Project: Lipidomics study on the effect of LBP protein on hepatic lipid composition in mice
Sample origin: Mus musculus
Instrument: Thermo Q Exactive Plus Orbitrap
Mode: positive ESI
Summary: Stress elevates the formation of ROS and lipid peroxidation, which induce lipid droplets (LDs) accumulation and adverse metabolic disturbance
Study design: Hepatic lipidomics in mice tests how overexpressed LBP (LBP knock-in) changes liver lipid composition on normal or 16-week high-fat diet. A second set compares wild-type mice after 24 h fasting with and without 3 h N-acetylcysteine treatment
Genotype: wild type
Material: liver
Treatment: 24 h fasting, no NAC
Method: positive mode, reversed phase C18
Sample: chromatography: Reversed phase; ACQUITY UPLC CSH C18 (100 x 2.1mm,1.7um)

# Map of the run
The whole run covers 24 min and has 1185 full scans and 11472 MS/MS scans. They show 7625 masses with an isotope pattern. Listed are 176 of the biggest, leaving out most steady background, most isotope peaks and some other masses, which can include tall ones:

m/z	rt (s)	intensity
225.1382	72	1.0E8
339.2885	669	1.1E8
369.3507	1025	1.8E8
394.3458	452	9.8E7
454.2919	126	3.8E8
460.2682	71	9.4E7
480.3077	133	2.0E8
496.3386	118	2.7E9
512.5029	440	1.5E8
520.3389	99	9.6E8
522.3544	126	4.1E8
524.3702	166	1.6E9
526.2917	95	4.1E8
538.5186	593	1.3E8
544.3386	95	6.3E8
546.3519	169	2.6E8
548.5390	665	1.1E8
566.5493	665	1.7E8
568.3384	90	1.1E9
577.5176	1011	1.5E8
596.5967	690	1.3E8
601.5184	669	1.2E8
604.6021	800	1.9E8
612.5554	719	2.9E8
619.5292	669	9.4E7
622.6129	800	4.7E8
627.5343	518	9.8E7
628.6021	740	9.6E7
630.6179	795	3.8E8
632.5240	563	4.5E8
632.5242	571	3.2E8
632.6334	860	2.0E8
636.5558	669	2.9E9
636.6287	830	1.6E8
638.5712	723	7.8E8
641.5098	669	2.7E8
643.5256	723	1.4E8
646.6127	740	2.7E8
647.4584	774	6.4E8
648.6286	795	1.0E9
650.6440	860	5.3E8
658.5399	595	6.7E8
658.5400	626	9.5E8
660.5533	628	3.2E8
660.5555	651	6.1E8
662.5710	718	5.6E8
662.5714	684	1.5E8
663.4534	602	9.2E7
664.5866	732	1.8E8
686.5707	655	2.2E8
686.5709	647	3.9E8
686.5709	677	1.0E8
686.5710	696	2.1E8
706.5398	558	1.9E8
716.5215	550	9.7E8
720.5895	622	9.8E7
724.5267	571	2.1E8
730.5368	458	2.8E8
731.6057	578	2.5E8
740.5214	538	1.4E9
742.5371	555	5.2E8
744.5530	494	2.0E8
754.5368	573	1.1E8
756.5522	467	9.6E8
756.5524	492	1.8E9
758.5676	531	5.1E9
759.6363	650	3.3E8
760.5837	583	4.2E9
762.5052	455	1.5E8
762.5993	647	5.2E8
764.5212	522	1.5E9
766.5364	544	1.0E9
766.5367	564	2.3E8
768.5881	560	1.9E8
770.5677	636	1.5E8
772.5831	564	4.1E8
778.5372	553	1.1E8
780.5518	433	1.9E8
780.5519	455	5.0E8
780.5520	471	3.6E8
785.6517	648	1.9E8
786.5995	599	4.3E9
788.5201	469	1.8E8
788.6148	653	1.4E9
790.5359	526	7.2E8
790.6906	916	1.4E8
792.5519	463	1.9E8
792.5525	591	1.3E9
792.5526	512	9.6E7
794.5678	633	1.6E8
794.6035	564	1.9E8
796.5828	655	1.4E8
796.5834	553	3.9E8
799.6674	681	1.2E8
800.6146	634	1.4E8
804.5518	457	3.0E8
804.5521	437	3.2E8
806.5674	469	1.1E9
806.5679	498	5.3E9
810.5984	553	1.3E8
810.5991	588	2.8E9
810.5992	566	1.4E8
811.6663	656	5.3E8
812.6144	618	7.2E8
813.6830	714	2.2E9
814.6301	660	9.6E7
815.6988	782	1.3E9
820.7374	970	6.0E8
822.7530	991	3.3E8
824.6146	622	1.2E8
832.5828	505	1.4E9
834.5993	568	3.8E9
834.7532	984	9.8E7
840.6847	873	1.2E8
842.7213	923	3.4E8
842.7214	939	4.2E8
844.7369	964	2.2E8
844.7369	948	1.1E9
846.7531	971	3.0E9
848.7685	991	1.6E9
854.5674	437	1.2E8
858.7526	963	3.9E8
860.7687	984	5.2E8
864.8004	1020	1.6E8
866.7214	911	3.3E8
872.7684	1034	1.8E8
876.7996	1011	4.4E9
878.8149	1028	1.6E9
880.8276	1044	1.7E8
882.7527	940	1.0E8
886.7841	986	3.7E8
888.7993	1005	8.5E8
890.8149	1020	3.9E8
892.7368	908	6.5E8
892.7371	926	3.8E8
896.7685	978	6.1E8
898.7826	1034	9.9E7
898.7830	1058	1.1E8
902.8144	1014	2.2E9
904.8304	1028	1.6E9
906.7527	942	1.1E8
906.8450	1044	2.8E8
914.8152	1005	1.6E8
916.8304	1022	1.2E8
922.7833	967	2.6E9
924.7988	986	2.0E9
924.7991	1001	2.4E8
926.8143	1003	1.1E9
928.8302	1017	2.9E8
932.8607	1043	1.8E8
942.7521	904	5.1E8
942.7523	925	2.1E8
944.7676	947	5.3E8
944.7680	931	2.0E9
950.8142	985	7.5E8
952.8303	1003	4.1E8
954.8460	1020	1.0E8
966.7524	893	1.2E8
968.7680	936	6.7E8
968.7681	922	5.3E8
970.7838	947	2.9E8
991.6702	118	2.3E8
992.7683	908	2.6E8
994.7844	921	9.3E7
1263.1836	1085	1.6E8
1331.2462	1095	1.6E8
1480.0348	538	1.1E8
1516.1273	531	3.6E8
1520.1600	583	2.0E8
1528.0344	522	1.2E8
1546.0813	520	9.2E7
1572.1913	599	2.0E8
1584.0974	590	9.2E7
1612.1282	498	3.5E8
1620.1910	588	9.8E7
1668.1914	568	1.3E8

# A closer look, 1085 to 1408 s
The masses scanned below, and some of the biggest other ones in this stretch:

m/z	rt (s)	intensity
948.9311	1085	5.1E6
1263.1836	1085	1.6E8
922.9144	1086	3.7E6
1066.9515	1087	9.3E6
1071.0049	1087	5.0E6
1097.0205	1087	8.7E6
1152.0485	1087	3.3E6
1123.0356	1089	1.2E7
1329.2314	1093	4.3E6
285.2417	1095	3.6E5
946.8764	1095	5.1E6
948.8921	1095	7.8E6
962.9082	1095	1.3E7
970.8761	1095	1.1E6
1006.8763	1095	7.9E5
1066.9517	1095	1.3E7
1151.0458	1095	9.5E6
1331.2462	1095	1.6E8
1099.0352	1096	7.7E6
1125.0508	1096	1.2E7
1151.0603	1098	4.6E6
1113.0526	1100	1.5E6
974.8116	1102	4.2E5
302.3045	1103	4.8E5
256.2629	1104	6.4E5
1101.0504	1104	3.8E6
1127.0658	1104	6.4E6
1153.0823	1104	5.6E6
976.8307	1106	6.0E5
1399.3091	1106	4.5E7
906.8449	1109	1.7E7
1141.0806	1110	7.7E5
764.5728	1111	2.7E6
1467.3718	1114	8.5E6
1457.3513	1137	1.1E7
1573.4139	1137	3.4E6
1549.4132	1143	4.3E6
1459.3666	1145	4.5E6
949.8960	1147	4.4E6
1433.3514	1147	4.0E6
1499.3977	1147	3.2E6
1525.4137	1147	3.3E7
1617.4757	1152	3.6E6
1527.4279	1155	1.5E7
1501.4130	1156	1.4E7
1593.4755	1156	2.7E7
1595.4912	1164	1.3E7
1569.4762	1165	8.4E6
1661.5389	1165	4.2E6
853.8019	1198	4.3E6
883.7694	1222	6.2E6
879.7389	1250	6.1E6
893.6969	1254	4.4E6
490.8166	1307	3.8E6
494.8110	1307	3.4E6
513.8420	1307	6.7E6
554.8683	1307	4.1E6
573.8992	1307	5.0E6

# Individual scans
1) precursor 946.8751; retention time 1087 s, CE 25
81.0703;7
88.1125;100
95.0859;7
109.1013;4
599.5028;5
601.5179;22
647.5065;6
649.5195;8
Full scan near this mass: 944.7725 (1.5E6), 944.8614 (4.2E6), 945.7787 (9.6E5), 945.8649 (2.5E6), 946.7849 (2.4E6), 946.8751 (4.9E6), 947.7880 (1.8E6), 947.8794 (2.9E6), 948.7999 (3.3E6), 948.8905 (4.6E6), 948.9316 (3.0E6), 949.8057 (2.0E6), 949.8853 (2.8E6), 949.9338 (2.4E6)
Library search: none. No confident formula. Small ions: 95.0859 C7H11+, 88.1125 C5H14N+, 81.0703 C6H9+.

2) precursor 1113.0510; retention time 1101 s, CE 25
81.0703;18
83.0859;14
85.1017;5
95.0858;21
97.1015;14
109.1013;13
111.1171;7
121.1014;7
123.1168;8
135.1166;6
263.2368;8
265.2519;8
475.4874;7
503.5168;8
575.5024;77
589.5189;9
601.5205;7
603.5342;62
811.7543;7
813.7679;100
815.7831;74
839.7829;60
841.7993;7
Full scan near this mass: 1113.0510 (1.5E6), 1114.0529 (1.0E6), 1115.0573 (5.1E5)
Likely formula C72H134O6 ([M+NH4]+, ion C72H138NO6+). Confidence 0.95. Likely class: Glycerolipids.
Peak formulas, by exact mass:
81.0703 C6H9+
83.0859 C6H11+
85.1017 C6H13+
95.0858 C7H11+
97.1015 C7H13+
109.1013 C8H13+
111.1171 C8H15+
121.1014 C9H13+
123.1168 C9H15+
135.1166 C10H15+
263.2368 C18H31O+
265.2519 C18H33O+
475.4874 C33H63O+
811.7543 C54H99O4+
813.7679 C54H101O4+
815.7831 C54H103O4+
839.7829 C56H103O4+
841.7993 C56H105O4+

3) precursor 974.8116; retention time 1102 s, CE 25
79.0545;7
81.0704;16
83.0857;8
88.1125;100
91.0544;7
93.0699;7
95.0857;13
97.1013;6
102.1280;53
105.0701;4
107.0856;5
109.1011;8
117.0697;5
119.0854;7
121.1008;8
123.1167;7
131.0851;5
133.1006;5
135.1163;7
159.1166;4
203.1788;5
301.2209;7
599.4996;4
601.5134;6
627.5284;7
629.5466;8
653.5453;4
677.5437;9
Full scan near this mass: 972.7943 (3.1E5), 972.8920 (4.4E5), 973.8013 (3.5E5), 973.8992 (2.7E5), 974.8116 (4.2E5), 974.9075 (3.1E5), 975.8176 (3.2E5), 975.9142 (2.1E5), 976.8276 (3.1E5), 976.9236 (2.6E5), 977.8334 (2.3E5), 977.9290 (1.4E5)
Composition C61H109NNaO6+; not identified further. Another ion of the same compound would help confirm this. Confidence 0.92.
Peak formulas, by exact mass:
79.0545 C6H7+
81.0704 C6H9+
83.0857 C6H11+
88.1125 C5H14N+
91.0544 C7H7+
93.0699 C7H9+
95.0857 C7H11+
97.1013 C7H13+
102.1280 C6H16N+
105.0701 C8H9+
107.0856 C8H11+
109.1011 C8H13+
117.0697 C9H9+
119.0854 C9H11+
121.1008 C9H13+
123.1167 C9H15+
131.0851 C10H11+
133.1006 C10H13+
135.1163 C10H15+
159.1166 C12H15+
599.4996 C37H68NaO4+
629.5466 C39H74NaO4+

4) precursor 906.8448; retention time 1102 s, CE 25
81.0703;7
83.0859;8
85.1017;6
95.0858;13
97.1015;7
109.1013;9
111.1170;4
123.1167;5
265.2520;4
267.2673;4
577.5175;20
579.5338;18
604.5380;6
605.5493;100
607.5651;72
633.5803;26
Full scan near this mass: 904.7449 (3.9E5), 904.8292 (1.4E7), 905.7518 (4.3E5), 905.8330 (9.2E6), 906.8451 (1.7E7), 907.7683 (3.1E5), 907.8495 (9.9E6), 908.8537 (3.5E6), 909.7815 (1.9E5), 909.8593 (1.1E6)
Level 3: TG 54:1 | C57H108O6 | [M+NH4]+. Sum composition; the individual chains are not resolved.
Peak formulas, by exact mass:
81.0703 C6H9+
83.0859 C6H11+
85.1017 C6H13+
95.0858 C7H11+
97.1015 C7H13+
109.1013 C8H13+
111.1170 C8H15+
123.1167 C9H15+
265.2520 C18H33O+
577.5175 C37H69O4+
579.5338 C37H71O4+
605.5493 C39H73O4+
607.5651 C39H75O4+
633.5803 C41H77O4+

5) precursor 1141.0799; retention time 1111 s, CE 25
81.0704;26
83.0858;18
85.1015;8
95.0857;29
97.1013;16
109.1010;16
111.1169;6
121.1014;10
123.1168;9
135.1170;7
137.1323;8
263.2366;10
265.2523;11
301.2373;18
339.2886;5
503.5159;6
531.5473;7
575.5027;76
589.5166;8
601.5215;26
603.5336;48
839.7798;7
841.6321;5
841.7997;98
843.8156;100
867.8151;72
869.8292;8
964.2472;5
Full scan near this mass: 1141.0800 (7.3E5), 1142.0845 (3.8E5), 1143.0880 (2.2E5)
Likely formula C74H138O6 ([M+NH4]+, ion C74H142NO6+). Confidence 0.97. Likely class: Glycerolipids.
Peak formulas, by exact mass:
81.0704 C6H9+
83.0858 C6H11+
85.1015 C6H13+
95.0857 C7H11+
97.1013 C7H13+
109.1010 C8H13+
111.1169 C8H15+
121.1014 C9H13+
123.1168 C9H15+
135.1170 C10H15+
137.1323 C10H17+
263.2366 C18H31O+
265.2523 C18H33O+
301.2373 C17H33O4+
339.2886 C21H39O3+
841.7997 C56H105O4+
843.8156 C56H107O4+
867.8151 C58H107O4+

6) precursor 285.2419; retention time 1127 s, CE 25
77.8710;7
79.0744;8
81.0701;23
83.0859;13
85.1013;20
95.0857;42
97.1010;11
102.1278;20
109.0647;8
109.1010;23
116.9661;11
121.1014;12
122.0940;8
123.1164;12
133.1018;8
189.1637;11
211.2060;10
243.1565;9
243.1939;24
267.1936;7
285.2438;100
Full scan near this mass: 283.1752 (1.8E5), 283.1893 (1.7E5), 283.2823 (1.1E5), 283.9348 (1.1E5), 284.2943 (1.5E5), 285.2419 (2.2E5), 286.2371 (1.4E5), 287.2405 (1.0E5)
Composition C17H33O3+; not identified further. Confidence 1.00.
Peak formulas, by exact mass:
81.0701 C6H9+
83.0859 C6H11+
85.1013 C6H13+
95.0857 C7H11+
97.1010 C7H13+
109.0647 C7H9O+
109.1010 C8H13+
121.1014 C9H13+
123.1164 C9H15+
133.1018 C10H13+
189.1637 C14H21+
211.2060 C14H27O+
285.2438 C17H33O3+ precursor

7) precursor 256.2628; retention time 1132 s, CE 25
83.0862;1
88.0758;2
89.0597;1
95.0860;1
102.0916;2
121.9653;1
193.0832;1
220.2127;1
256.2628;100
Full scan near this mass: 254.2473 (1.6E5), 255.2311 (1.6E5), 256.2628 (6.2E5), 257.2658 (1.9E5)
Likely formula C16H33NO ([M+H]+, ion C16H34NO+). Confidence 0.95.
Peak formulas, by exact mass:
83.0862 C6H11+
88.0758 C4H10NO+
95.0860 C7H11+
102.0916 C5H12NO+
256.2628 C16H34NO+ precursor
Possible structures for C16H33NO [M+H]+ (probability):
29% Palmitamide, CCCCCCCCCCCCCCCC(N)=O
71% something else

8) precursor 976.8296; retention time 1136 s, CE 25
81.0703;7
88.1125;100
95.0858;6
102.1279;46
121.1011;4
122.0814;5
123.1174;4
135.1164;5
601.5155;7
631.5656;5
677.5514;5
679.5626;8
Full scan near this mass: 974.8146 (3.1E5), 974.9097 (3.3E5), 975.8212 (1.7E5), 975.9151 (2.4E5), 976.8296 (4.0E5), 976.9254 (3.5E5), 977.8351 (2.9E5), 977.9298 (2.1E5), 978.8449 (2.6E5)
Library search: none. No confident formula. Small ions: 122.0814 C4H12NO3+, 102.1279 C6H16N+, 95.0858 C7H11+, 88.1125 C5H14N+, 81.0703 C6H9+.

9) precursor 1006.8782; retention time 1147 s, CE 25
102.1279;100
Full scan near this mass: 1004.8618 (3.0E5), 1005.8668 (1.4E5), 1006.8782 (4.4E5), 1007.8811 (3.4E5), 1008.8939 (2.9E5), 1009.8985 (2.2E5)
Ion formula probably C65H116NO6+. Confidence 0.79.

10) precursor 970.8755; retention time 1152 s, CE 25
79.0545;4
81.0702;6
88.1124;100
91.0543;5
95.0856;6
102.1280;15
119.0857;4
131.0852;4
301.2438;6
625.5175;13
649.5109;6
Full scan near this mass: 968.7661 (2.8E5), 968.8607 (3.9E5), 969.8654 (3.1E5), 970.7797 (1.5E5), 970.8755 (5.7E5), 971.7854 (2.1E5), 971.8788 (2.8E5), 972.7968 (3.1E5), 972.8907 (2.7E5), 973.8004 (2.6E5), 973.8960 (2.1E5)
Ion formula probably C60H117NNaO6+. Another ion of the same compound would help confirm this. Confidence 0.63.
Peak formulas, by exact mass:
79.0545 C6H7+
81.0702 C6H9+
88.1124 C5H14N+
91.0543 C7H7+
95.0856 C7H11+
102.1280 C6H16N+
119.0857 C9H11+
131.0852 C10H11+

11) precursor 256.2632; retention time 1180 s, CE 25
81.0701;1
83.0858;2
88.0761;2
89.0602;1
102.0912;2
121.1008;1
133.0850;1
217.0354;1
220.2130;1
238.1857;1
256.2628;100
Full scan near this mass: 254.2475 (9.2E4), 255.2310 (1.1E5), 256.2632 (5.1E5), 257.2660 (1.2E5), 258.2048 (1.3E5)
Composition C16H34NO+; not identified further. Confidence 1.00.
Peak formulas, by exact mass:
81.0701 C6H9+
83.0858 C6H11+
88.0761 C4H10NO+
102.0912 C5H12NO+
121.1008 C9H13+
256.2628 C16H34NO+ precursor
Possible structures for C16H33NO [M+H]+ (probability):
12% Palmitamide, CCCCCCCCCCCCCCCC(N)=O
88% something else

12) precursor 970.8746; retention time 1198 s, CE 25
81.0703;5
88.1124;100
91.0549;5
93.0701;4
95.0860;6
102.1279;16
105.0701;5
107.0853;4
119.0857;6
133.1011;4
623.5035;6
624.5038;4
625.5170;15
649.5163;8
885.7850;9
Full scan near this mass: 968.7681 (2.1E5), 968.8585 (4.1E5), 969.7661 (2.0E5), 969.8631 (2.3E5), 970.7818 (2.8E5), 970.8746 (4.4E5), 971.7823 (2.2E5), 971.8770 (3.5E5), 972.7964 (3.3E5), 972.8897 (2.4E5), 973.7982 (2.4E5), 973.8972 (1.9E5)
Composition C60H117NNaO6+; not identified further. Another ion of the same compound would help confirm this. Confidence 0.92.
Peak formulas, by exact mass:
81.0703 C6H9+
88.1124 C5H14N+
91.0549 C7H7+
93.0701 C7H9+
95.0860 C7H11+
102.1279 C6H16N+
105.0701 C8H9+
107.0853 C8H11+
119.0857 C9H11+
133.1011 C10H13+

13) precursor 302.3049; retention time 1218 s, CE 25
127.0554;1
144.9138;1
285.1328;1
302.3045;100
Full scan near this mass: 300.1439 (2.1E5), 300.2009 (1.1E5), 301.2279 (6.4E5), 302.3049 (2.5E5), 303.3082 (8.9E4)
Composition C18H40NO2+; not identified further.

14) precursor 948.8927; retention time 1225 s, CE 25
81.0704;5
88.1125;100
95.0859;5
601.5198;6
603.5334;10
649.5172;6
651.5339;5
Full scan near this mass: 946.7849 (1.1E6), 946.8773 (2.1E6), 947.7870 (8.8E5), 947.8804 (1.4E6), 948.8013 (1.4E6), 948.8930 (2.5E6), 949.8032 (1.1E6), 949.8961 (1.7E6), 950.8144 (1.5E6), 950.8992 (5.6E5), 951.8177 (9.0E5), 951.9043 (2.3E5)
Ion formula probably C60H118NO6+. This scan alone may not settle the call. Confidence 0.79.
Peak formulas, by exact mass:
81.0704 C6H9+
95.0859 C7H11+

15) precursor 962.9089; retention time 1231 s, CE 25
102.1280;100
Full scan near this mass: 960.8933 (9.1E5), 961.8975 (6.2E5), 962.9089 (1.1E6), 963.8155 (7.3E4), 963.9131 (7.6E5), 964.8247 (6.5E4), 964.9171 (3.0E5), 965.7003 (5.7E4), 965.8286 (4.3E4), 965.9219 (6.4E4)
Ion formula probably C61H120NO6+. Confidence 0.85.

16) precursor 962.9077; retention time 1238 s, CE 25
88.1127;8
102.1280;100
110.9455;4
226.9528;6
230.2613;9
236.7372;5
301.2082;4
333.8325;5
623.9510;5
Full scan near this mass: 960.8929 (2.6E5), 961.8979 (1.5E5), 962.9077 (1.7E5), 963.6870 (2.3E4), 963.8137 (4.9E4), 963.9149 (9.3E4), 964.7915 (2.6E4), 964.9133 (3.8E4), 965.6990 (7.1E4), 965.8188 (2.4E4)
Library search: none. No confident formula. Small ions: 102.1280 C6H16N+, 88.1127 C5H14N+.

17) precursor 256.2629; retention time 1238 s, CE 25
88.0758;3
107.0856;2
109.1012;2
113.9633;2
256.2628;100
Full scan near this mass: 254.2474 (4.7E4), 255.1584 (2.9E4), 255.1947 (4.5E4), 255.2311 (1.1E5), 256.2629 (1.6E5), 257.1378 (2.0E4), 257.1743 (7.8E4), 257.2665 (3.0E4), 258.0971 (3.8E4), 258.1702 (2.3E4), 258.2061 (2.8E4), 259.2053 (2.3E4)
Likely formula C16H33NO ([M+H]+, ion C16H34NO+). Confidence 0.72.
Peak formulas, by exact mass:
88.0758 C4H10NO+
107.0856 C8H11+
109.1012 C8H13+
256.2628 C16H34NO+ precursor
Possible structures for C16H33NO [M+H]+ (probability):
27% Palmitamide, CCCCCCCCCCCCCCCC(N)=O
5% 3-amino-2,4-dibutyl-2,4-diethylcyclobutan-1-ol, CCCCC1(CC)C(N)C(CC)(CCCC)C1O
68% something else

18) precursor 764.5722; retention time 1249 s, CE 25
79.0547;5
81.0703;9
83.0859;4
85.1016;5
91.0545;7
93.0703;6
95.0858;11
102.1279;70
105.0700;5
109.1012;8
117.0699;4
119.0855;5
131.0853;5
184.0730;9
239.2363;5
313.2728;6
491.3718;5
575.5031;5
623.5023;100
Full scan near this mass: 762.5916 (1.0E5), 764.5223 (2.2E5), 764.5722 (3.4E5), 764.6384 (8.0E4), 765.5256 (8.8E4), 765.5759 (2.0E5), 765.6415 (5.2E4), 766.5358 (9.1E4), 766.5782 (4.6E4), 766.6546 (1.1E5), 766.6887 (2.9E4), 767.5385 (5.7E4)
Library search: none. No confident formula. Small ions: 109.1012 C8H13+, 102.1279 C6H16N+, 95.0858 C7H11+, 93.0703 C7H9+, 91.0545 C7H7+, 81.0703 C6H9+, 79.0547 C6H7+.

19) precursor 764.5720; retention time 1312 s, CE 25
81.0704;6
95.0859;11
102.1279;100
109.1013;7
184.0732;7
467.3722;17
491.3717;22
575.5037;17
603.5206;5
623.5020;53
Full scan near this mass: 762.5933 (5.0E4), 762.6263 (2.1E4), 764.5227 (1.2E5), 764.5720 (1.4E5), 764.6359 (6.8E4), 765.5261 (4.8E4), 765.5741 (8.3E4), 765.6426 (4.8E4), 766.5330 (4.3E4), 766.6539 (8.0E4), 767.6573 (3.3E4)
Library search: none. No confident formula. Small ions: 109.1013 C8H13+, 102.1279 C6H16N+, 95.0859 C7H11+, 81.0704 C6H9+. The spectrum may be mixed.

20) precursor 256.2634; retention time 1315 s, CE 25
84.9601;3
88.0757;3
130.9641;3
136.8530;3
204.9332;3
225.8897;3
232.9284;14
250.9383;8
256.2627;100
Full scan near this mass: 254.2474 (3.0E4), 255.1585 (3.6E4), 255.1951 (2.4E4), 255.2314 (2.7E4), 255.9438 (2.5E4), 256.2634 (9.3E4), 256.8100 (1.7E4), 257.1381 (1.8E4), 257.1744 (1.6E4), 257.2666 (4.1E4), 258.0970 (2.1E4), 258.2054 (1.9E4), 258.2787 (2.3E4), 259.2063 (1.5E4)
Likely inorganic or metal-containing ion. Confidence 0.80.

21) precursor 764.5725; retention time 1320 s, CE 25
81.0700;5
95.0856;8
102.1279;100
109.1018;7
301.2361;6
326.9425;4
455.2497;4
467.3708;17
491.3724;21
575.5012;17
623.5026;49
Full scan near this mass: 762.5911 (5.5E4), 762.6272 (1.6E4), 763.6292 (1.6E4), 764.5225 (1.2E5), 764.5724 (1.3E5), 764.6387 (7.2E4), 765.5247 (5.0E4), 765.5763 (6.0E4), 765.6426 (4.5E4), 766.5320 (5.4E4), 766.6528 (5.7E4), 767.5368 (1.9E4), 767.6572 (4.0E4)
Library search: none. No confident formula. Small ions: 109.1018 C8H13+, 102.1279 C6H16N+, 95.0856 C7H11+, 81.0700 C6H9+. The spectrum may be mixed.

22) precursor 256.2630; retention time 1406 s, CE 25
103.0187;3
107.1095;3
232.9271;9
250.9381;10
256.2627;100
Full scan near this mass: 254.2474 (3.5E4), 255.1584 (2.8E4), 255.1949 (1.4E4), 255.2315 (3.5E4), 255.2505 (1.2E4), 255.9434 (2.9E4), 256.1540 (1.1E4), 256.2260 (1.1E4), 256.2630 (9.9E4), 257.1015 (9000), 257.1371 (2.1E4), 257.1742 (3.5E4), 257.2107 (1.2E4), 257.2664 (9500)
Ion formula probably C16H34NO+.

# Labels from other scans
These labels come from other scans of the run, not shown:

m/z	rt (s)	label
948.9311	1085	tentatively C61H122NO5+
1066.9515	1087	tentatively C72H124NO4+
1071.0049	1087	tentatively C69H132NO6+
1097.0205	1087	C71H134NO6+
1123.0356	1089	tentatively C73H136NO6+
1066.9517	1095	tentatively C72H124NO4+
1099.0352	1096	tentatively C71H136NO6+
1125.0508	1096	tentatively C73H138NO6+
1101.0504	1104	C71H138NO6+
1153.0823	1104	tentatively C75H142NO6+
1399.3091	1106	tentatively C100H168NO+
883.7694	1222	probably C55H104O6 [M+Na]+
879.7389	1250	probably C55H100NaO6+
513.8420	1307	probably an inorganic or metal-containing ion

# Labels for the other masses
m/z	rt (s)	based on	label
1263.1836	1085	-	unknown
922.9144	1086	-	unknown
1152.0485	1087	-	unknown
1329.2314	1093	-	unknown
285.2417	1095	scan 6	C17H33O3+
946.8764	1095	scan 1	unknown
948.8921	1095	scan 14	tentatively C60H118NO6+
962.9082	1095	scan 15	tentatively C61H120NO6+
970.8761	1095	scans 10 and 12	tentatively C60H117NNaO6+
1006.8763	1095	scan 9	tentatively C65H116NO6+
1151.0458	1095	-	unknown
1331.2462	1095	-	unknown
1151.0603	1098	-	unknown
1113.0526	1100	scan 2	probably C72H134O6 [M+NH4]+
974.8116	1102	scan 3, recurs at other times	probably C61H109NNaO6+ (perhaps background, or a peak's tail)
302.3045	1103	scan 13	probably C18H40NO2+
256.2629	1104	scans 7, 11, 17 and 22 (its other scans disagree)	probably C16H33NO [M+H]+
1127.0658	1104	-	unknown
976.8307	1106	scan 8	unknown
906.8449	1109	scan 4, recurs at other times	TG 54:1, C57H108O6 [M+NH4]+ (perhaps background, or a peak's tail)
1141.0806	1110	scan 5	probably C74H138O6 [M+NH4]+
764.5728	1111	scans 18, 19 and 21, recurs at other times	unknown (perhaps background, or a peak's tail)
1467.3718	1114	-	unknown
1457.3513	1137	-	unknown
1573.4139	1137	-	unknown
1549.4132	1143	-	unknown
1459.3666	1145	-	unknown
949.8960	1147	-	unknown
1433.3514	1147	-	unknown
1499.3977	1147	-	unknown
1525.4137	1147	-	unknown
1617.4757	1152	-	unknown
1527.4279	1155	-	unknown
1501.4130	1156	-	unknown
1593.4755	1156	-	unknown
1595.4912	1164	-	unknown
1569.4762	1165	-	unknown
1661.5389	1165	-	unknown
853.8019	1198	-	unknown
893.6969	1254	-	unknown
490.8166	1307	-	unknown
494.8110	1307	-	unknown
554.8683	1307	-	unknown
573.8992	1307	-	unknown